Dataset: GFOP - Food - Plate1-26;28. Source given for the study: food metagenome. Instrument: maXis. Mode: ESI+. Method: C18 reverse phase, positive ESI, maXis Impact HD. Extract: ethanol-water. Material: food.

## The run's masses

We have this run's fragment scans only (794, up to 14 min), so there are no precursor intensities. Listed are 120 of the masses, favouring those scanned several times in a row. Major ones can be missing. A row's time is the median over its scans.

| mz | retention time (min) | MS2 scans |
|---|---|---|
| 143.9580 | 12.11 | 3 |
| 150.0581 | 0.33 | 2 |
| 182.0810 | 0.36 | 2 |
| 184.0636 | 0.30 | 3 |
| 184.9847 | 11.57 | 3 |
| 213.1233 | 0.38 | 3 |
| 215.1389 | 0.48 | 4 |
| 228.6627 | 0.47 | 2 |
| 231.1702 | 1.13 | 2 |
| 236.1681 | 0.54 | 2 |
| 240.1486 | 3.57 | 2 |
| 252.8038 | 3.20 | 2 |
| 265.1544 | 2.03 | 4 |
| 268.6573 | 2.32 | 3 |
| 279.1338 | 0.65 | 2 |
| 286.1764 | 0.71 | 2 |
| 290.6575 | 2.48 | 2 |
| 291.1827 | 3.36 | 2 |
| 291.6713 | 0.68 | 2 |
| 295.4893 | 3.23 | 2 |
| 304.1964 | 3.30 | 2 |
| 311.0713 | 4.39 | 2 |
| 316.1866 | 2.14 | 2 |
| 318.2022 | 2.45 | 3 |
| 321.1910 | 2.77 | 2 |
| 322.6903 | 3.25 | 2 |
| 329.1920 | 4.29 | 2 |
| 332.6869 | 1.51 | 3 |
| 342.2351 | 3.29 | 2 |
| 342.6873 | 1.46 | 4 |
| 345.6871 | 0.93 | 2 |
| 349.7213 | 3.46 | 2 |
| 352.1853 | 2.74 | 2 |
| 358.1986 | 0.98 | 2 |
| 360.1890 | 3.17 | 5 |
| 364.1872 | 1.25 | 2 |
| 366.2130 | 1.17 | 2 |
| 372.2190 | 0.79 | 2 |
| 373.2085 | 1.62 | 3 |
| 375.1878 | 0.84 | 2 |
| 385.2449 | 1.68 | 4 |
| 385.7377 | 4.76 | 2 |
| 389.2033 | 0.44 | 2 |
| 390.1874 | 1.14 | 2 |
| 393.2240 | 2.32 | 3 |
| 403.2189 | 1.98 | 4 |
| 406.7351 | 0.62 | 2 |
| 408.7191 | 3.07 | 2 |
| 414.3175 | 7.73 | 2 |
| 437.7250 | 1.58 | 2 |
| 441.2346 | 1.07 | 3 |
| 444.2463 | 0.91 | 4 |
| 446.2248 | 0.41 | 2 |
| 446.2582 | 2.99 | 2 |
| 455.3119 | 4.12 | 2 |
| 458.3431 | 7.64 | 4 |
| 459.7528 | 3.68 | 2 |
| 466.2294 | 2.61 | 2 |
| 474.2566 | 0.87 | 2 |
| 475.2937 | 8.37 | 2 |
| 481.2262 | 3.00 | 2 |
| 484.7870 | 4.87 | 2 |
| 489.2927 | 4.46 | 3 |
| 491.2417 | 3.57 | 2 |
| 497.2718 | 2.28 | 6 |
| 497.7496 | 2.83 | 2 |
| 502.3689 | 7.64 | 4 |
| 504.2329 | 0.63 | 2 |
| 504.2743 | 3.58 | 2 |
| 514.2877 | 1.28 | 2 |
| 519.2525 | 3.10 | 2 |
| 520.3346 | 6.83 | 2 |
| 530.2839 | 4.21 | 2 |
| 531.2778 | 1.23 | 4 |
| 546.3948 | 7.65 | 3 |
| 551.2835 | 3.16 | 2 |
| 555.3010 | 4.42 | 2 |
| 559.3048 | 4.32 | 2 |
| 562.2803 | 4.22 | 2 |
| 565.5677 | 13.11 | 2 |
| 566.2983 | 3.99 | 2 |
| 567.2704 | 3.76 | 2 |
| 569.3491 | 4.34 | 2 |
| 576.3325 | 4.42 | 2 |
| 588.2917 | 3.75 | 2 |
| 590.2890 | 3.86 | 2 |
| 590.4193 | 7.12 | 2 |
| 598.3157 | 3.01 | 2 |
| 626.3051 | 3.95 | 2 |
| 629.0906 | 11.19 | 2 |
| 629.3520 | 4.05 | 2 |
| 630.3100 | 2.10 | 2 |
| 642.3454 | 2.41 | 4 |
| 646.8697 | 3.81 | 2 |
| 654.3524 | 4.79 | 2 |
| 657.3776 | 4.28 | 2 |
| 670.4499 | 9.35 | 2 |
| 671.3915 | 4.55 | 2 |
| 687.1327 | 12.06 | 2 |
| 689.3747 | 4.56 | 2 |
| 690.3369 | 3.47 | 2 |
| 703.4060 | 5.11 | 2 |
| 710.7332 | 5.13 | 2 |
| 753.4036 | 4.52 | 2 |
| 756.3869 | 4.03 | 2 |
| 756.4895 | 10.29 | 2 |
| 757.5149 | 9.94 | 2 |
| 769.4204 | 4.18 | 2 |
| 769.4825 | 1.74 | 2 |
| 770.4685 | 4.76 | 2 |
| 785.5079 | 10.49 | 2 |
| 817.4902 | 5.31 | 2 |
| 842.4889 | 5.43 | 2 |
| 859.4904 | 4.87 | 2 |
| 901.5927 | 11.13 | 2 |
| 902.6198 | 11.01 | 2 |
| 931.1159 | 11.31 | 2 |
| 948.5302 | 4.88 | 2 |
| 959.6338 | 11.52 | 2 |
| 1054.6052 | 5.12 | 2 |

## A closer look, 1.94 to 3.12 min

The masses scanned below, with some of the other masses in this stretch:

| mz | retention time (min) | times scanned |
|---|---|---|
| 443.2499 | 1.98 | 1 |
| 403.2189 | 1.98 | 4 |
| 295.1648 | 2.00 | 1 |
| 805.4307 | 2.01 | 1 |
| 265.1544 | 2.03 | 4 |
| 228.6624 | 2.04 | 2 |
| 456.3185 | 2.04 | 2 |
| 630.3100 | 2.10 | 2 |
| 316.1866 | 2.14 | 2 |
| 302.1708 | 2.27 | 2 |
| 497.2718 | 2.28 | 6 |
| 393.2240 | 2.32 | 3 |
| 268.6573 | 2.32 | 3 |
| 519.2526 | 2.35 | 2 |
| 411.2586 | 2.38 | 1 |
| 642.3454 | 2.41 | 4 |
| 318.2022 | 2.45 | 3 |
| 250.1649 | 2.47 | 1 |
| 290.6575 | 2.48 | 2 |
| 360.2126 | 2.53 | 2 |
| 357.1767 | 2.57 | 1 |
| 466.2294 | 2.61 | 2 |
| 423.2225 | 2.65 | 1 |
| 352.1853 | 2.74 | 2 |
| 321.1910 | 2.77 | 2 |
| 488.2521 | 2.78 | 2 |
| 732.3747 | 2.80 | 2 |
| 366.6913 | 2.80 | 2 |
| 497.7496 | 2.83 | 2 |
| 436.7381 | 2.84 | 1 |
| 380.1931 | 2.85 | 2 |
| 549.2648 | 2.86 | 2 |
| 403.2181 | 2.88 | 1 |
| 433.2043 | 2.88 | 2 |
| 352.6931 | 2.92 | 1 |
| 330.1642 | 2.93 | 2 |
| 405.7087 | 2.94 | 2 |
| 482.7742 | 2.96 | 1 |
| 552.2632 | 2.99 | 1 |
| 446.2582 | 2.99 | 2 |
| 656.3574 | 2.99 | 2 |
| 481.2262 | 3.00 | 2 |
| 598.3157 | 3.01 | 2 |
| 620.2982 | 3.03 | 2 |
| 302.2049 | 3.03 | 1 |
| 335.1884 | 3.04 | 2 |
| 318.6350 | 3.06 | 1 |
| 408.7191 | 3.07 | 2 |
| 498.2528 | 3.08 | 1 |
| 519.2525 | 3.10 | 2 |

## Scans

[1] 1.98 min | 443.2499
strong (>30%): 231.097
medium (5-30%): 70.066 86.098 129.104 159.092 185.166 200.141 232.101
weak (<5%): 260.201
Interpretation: Ion formula probably C20H35N4O7+. This spectrum alone may not be enough to confirm it.
Peak formulas, by exact mass:
231.097: C9H15N2O5+
260.201: C17H26NO+

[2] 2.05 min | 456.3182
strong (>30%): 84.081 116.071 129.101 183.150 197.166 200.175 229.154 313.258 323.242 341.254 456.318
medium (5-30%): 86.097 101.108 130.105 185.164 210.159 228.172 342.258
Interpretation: Likely formula C22H41N5O5 ([M+H]+, ion C22H42N5O5+).
Peak formulas, by exact mass:
84.081: C5H10N+
86.097: C5H12N+
101.108: C5H13N2+
116.071: C5H10NO2+
129.101: C6H13N2O+
185.164: C10H21N2O+
200.175: C10H22N3O+
210.159: C11H20N3O+
229.154: C11H21N2O3+
313.258: C16H33N4O2+
323.242: C17H31N4O2+
341.254: C17H33N4O3+
456.318: precursor
Candidates for C22H41N5O5 [M+H]+, with the chance of each:
CC(C)CC(NC(=O)C(NC(=O)C(N)CCCCN)C(C)C)C(=O)N1CCCC1C(=O)O (in silico), p=9%
CCC(C)C(NC(=O)C(NC(=O)C(N)CCCCN)C(C)C)C(=O)N1CCCC1C(=O)O (in silico), p=3%
something else, p=88%

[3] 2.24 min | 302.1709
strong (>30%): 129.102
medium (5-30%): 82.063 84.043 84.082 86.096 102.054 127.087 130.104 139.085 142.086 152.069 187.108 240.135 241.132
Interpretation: Composition C13H24N3O5+; not identified further.
Peak formulas, by exact mass:
86.096: C5H12N+
127.087: C6H11N2O+
129.102: C6H13N2O+
142.086: C7H12NO2+
187.108: C8H15N2O3+
240.135: C11H18N3O3+ (loss of C2H6O2)

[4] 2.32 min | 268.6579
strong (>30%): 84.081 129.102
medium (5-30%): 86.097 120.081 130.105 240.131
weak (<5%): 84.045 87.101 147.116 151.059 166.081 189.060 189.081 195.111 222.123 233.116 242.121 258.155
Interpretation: Unassigned.

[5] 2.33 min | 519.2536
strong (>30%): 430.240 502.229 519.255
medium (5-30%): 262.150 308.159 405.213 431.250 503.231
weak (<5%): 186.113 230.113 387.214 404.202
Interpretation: Likely formula C22H36N6O7 ([M+Na]+, ion C22H36N6NaO7+). Class: Polypeptides.
Peak formulas, by exact mass:
186.113: C9H16NO3+
230.113: C9H16N3O4+
262.150: C9H20N5O4+
405.213: C20H29N4O5+
430.240: C20H33N5NaO4+ (loss of C2H3NO3)
431.250: C19H35N4O7+ (loss of C3HN2Na)
519.255: precursor
Candidates for C22H36N6O7 [M+Na]+, with the chance of each:
CCC(C)C(NC(=O)C1CCCN1C(=O)CN)C(=O)N1CCCC1C(=O)NC(CC(N)=O)C(=O)O, p=8%
CC(C)CC(NC(=O)C1CCCN1C(=O)CN)C(=O)N1CCCC1C(=O)NC(CC(N)=O)C(=O)O (in silico), p=3%
something else, p=89%

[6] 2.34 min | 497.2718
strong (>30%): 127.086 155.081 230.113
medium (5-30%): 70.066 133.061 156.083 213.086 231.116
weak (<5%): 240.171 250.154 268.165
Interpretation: Appears at about the same time as scan 5, and together they fit one molecule, C22H36N6O7, as [M+Na]+ there and [M+H]+ here. Tentatively CCC(C)C(NC(=O)C1CCCN1C(=O)CN)C(=O)N1CCCC1C(=O)NC(CC(N)=O)C(=O)O or a related isomer (C22H36N6O7, [M+H]+). Class: Polypeptides.
Peak formulas, by exact mass:
127.086: C6H11N2O+
133.061: C4H9N2O3+
155.081: C7H11N2O2+
213.086: C9H13N2O4+
230.113: C9H16N3O4+
240.171: C12H22N3O2+

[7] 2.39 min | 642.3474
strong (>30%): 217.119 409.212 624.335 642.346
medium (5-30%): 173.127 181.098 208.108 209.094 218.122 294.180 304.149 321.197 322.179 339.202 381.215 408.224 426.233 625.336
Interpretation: Ion formula probably C32H52NO12+. This spectrum alone may not be enough to confirm it.

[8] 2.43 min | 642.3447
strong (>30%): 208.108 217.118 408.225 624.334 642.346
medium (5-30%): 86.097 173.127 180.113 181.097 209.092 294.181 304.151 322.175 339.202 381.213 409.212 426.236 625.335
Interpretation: Precursor loses H2O to 624.334. Fragments with one fitting formula: 86.097 C5H12N+.

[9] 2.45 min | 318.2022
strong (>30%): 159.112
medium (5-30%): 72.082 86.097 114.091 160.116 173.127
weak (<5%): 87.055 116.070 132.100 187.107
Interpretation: Likely formula C14H27N3O5 ([M+H]+, ion C14H28N3O5+).
Peak formulas, by exact mass:
72.082: C4H10N+
86.097: C5H12N+
114.091: C6H12NO+
159.112: C7H15N2O2+
Candidates for C14H27N3O5 [M+H]+, with the chance of each:
Ser-Val-Leu, CC(C)CC(NC(=O)C(NC(=O)C(N)CO)C(C)C)C(=O)O, p=15%
Ser-Val-Ile, CCC(C)C(NC(=O)C(NC(=O)C(N)CO)C(C)C)C(=O)O, p=12%
something else, p=73%

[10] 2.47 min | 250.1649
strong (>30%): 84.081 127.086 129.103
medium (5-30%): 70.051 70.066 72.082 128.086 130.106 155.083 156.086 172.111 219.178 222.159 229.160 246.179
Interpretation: Fragments with one fitting formula: 127.086 C6H11N2O+, 84.081 C5H10N+. Often a marker: 84.081 (lysine or pipecolate immonium); isomers are possible.

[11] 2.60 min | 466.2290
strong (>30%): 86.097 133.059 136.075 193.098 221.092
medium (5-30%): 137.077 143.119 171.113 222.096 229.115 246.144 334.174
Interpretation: Likely formula C21H31N5O7 ([M+H]+, ion C21H32N5O7+).
Peak formulas, by exact mass:
86.097: C5H12N+
136.075: C8H10NO+
171.113: C8H15N2O2+
221.092: C11H13N2O3+
246.144: C10H20N3O4+

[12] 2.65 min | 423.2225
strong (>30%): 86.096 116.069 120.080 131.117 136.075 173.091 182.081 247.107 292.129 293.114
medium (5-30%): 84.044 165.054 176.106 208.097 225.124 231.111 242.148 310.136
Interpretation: Tentatively Leu-Gln-Tyr, CC(C)CC(N)C(=O)NC(CCC(N)=O)C(=O)NC(Cc1ccc(O)cc1)C(=O)O or a related isomer (C20H30N4O6, [M+H]+). Class: Polypeptides.
Peak formulas, by exact mass:
84.044: C4H6NO+
86.096: C5H12N+
120.080: C8H10N+
131.117: C6H15N2O+
136.075: C8H10NO+
165.054: C9H9O3+
173.091: C7H13N2O3+
176.106: C11H14NO+
182.081: C9H12NO3+
208.097: C11H14NO3+
231.111: C13H15N2O2+
247.107: C13H15N2O3+
292.129: C14H18N3O4+
293.114: C14H17N2O5+
Candidates for C20H30N4O6 [M+H]+, with the chance of each:
Leu-Gln-Tyr, CC(C)CC(N)C(=O)NC(CCC(N)=O)C(=O)NC(Cc1ccc(O)cc1)C(=O)O, p=41%
Ile-Gln-Tyr, CCC(C)C(N)C(=O)NC(CCC(N)=O)C(=O)NC(Cc1ccc(O)cc1)C(=O)O, p=16%
something else, p=43%

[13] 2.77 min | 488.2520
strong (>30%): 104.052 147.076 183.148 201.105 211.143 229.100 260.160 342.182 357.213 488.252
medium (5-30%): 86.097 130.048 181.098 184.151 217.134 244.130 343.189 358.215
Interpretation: Likely formula C21H37N5O6S ([M+H]+, ion C21H38N5O6S+). Class: Polypeptides.
Peak formulas, by exact mass:
86.097: C5H12N+
104.052: C4H10NS+
147.076: C5H11N2O3+
201.105: C9H17N2OS+
211.143: C11H19N2O2+
217.134: C13H17N2O+
229.100: C10H17N2O2S+
260.160: C11H22N3O4+
342.182: C19H24N3O3+
343.189: C13H31N2O6S+
357.213: C16H29N4O5+
488.252: precursor
Candidates for C21H37N5O6S [M+H]+, with the chance of each:
CSCCC(N)C(=O)N1CCCC1C(=O)NC(CC(C)C)C(=O)NC(CCC(N)=O)C(=O)O (in silico), p=11%
CCC(C)C(NC(=O)C1CCCN1C(=O)C(N)CCSC)C(=O)NC(CCC(N)=O)C(=O)O (in silico), p=6%
something else, p=83%

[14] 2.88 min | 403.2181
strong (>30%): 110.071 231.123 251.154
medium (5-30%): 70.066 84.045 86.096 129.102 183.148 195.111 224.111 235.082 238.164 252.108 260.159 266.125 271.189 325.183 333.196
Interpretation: Fragments with one fitting formula: 129.102 C6H13N2O+, 110.071 C5H8N3+, 86.096 C5H12N+, 84.045 C4H6NO+, 70.066 C4H8N+. Often a marker: 110.071 (histidine immonium), 86.096 (leucine or isoleucine immonium), 84.045 (glutamate or glutamine fragment); isomers are possible.

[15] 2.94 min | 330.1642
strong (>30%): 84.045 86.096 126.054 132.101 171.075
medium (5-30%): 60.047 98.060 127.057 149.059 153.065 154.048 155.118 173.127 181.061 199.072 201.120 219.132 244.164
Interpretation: Likely formula C14H23N3O6 ([M+H]+, ion C14H24N3O6+). Class: Carboxylic acids and derivatives.
Peak formulas, by exact mass:
84.045: C4H6NO+
86.096: C5H12N+
98.060: C5H8NO+
126.054: C6H8NO2+
132.101: C6H14NO2+
149.059: C9H9O2+
153.065: C7H9N2O2+
155.118: C8H15N2O+
181.061: C8H9N2O3+
199.072: C8H11N2O4+
244.164: C11H22N3O3+ (loss of C3H2O3)
Candidates for C14H23N3O6 [M+H]+, with the chance of each:
CC(C)CC(NC(=O)C(CO)NC(=O)C1CCC(=O)N1)C(=O)O (in silico), p=7%
CCC(C)C(NC(=O)C(CO)NC(=O)C1CCC(=O)N1)C(=O)O (in silico), p=7%
something else, p=86%

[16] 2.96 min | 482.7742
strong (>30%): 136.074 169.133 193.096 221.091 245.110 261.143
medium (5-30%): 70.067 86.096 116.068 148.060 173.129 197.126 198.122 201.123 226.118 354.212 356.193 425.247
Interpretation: Fragments with one fitting formula: 86.096 C5H12N+. Often a marker: 86.096 (leucine or isoleucine immonium); isomers are possible.

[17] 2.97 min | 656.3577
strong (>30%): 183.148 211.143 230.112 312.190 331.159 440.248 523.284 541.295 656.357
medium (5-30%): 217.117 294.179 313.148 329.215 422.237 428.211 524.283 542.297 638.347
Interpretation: Formula only (level 4): C33H46FN7O6, [M+H]+.
Peak formulas, by exact mass:
230.112: C7H14N6O3+•
313.148: C11H19N7O4+•
331.159: C22H20FN2+
422.237: C26H31FN2O2+•
440.248: C26H33FN2O3+•
524.283: C32H35FN5O+
638.347: C33H45FN7O5+ (loss of H2O)
656.357: precursor

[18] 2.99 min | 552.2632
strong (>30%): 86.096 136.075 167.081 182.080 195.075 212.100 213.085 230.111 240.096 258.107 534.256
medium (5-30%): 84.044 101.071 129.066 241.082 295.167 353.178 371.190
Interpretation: Likely formula C25H37N5O9 ([M+H]+, ion C25H38N5O9+).
Peak formulas, by exact mass:
84.044: C4H6NO+
86.096: C5H12N+
101.071: C4H9N2O+
129.066: C5H9N2O2+
136.075: C8H10NO+
167.081: C8H11N2O2+
182.080: C7H10N4O2+•
195.075: C7H9N5O2+•
241.082: C10H13N2O5+
295.167: C18H21N3O+•
534.256: C25H36N5O8+ (loss of H2O)
Candidates for C25H37N5O9 [M+H]+, with the chance of each:
CC(C)CC(NC(=O)C(CCC(=O)O)NC(=O)C(N)CCC(N)=O)C(=O)NC(Cc1ccc(O)cc1)C(=O)O (in silico), p=5%
CCC(C)C(NC(=O)C(CCC(=O)O)NC(=O)C(N)CCC(N)=O)C(=O)NC(Cc1ccc(O)cc1)C(=O)O (in silico), p=5%
something else, p=90%

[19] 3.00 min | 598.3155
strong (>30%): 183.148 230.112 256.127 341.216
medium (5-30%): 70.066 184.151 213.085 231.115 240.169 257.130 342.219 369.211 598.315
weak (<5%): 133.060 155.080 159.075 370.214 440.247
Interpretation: Likely formula C26H43N7O9 ([M+H]+, ion C26H44N7O9+). Class: Polypeptides.
Peak formulas, by exact mass:
70.066: C4H8N+
230.112: C7H14N6O3+•
256.127: C9H16N6O3+•
341.216: C15H33O8+
369.211: C16H33O9+
598.315: precursor
Candidates for C26H43N7O9 [M+H]+, with the chance of each:
CCC(C)C(NC(=O)C1CCCN1C(=O)CNC(=O)C(N)C(C)O)C(=O)N1CCCC1C(=O)NC(CC(N)=O)C(=O)O (in silico), p=15%
something else, p=85%

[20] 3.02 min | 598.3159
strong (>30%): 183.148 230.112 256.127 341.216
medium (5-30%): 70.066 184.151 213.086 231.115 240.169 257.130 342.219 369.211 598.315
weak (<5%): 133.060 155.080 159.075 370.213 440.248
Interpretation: Likely formula C26H43N7O9 ([M+H]+, ion C26H44N7O9+). Class: Polypeptides.
Peak formulas, by exact mass:
70.066: C4H8N+
159.075: C6H11N2O3+
230.112: C7H14N6O3+•
256.127: C9H16N6O3+•
341.216: C15H33O8+
369.211: C16H33O9+
598.315: precursor
Candidates for C26H43N7O9 [M+H]+, with the chance of each:
CCC(C)C(NC(=O)C1CCCN1C(=O)CNC(=O)C(N)C(C)O)C(=O)N1CCCC1C(=O)NC(CC(N)=O)C(=O)O (in silico), p=15%
something else, p=85%

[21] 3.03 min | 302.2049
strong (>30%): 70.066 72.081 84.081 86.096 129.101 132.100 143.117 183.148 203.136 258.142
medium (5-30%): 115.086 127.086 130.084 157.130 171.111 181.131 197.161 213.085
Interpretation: Fragments with one fitting formula: 115.086 C5H11N2O+, 86.096 C5H12N+, 84.081 C5H10N+, 72.081 C4H10N+. Often a marker: 86.096 (leucine or isoleucine immonium), 84.081 (lysine or pipecolate immonium); isomers are possible.

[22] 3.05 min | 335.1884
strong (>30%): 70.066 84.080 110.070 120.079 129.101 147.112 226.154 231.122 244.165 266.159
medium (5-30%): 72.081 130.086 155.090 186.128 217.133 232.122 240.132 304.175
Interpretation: Fragments with one fitting formula: 84.080 C5H10N+, 72.081 C4H10N+, 70.066 C4H8N+. Often a marker: 84.080 (lysine or pipecolate immonium), 70.066 (proline immonium); isomers are possible.

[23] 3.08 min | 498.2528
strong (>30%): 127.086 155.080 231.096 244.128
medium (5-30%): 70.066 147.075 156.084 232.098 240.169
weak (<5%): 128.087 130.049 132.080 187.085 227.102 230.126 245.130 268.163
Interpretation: Composition C22H36N5O8+; not identified further.
Peak formulas, by exact mass:
70.066: C4H8N+
127.086: C6H11N2O+
130.049: C5H8NO3+
147.075: C5H11N2O3+
231.096: C7H13N5O4+•
240.169: C12H22N3O2+
244.128: C10H18N3O4+

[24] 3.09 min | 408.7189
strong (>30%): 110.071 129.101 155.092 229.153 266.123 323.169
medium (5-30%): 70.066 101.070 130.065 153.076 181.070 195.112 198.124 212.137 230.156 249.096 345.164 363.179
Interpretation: Fragments with one fitting formula: 153.076 C5H13O5+, 130.065 C9H8N+, 110.071 C5H8N3+, 101.070 C4H9N2O+. Often a marker: 110.071 (histidine immonium); isomers are possible.

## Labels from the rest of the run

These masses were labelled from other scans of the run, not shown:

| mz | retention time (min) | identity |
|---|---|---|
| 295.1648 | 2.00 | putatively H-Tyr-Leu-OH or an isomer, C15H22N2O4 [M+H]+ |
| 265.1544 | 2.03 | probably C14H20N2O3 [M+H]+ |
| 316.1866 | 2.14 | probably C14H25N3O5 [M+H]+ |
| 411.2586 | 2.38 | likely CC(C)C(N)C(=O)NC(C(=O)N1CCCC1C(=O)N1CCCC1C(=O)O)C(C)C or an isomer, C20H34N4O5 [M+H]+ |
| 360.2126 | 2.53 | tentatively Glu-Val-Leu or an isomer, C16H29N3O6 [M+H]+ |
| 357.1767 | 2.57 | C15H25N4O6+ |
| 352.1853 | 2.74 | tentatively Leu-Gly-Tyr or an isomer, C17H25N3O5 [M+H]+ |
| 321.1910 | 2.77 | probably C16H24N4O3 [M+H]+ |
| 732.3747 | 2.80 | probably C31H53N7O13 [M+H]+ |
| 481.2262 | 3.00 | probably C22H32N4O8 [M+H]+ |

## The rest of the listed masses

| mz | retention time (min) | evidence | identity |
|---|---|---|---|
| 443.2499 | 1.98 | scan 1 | tentatively C20H35N4O7+ |
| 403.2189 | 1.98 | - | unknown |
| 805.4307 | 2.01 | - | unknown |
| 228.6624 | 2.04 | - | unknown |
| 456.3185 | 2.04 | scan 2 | probably C22H41N5O5 [M+H]+ |
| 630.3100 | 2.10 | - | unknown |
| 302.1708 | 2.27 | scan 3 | C13H24N3O5+ |
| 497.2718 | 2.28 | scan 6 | tentatively CCC(C)C(NC(=O)C1CCCN1C(=O)CN)C(=O)N1CCCC1C(=O)NC(CC(N)=O)C(=O)O or an isomer, C22H36N6O7 [M+H]+ |
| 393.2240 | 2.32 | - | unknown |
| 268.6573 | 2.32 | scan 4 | unknown |
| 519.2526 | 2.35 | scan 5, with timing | probably [M+Na]+ of the molecule that gives 497.2718 (C22H36N6O7) |
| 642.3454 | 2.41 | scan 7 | tentatively C32H52NO12+ |
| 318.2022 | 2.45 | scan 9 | probably C14H27N3O5 [M+H]+ |
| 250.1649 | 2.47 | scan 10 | unknown |
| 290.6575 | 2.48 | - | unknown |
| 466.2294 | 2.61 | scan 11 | probably C21H31N5O7 [M+H]+ |
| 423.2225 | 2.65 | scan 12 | tentatively Leu-Gln-Tyr or an isomer, C20H30N4O6 [M+H]+ |
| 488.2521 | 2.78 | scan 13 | probably C21H37N5O6S [M+H]+ |
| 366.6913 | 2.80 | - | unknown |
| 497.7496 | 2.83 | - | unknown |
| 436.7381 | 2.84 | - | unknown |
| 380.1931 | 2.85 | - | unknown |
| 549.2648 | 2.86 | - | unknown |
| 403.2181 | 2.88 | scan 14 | unknown |
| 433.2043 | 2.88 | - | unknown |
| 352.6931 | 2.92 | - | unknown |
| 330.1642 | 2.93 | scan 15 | probably C14H23N3O6 [M+H]+ |
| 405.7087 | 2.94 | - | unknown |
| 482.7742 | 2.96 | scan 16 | unknown |
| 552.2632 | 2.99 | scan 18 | probably C25H37N5O9 [M+H]+ |
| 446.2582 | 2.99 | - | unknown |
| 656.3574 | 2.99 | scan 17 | probably C33H46FN7O6 [M+H]+ |
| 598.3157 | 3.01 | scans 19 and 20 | probably C26H43N7O9 [M+H]+ |
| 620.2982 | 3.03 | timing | probably [M+Na]+ of the molecule that gives 598.3157 (C26H43N7O9) |
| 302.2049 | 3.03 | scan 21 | unknown |
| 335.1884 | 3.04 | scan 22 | unknown |
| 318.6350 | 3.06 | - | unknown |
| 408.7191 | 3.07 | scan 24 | unknown |
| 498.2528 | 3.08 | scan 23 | C22H36N5O8+ |
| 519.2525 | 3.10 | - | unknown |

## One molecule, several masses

- At 2.28 min, 2 masses probably come from one molecule, tentatively CCC(C)C(NC(=O)C1CCCN1C(=O)CN)C(=O)N1CCCC1C(=O)NC(CC(N)=O)C(=O)O or an isomer (C22H36N6O7): 497.2718 [M+H]+ and 519.2526 [M+Na]+.
- At 3.01 min, 2 masses probably come from one molecule, C26H43N7O9: 598.3157 [M+H]+ and 620.2982 [M+Na]+.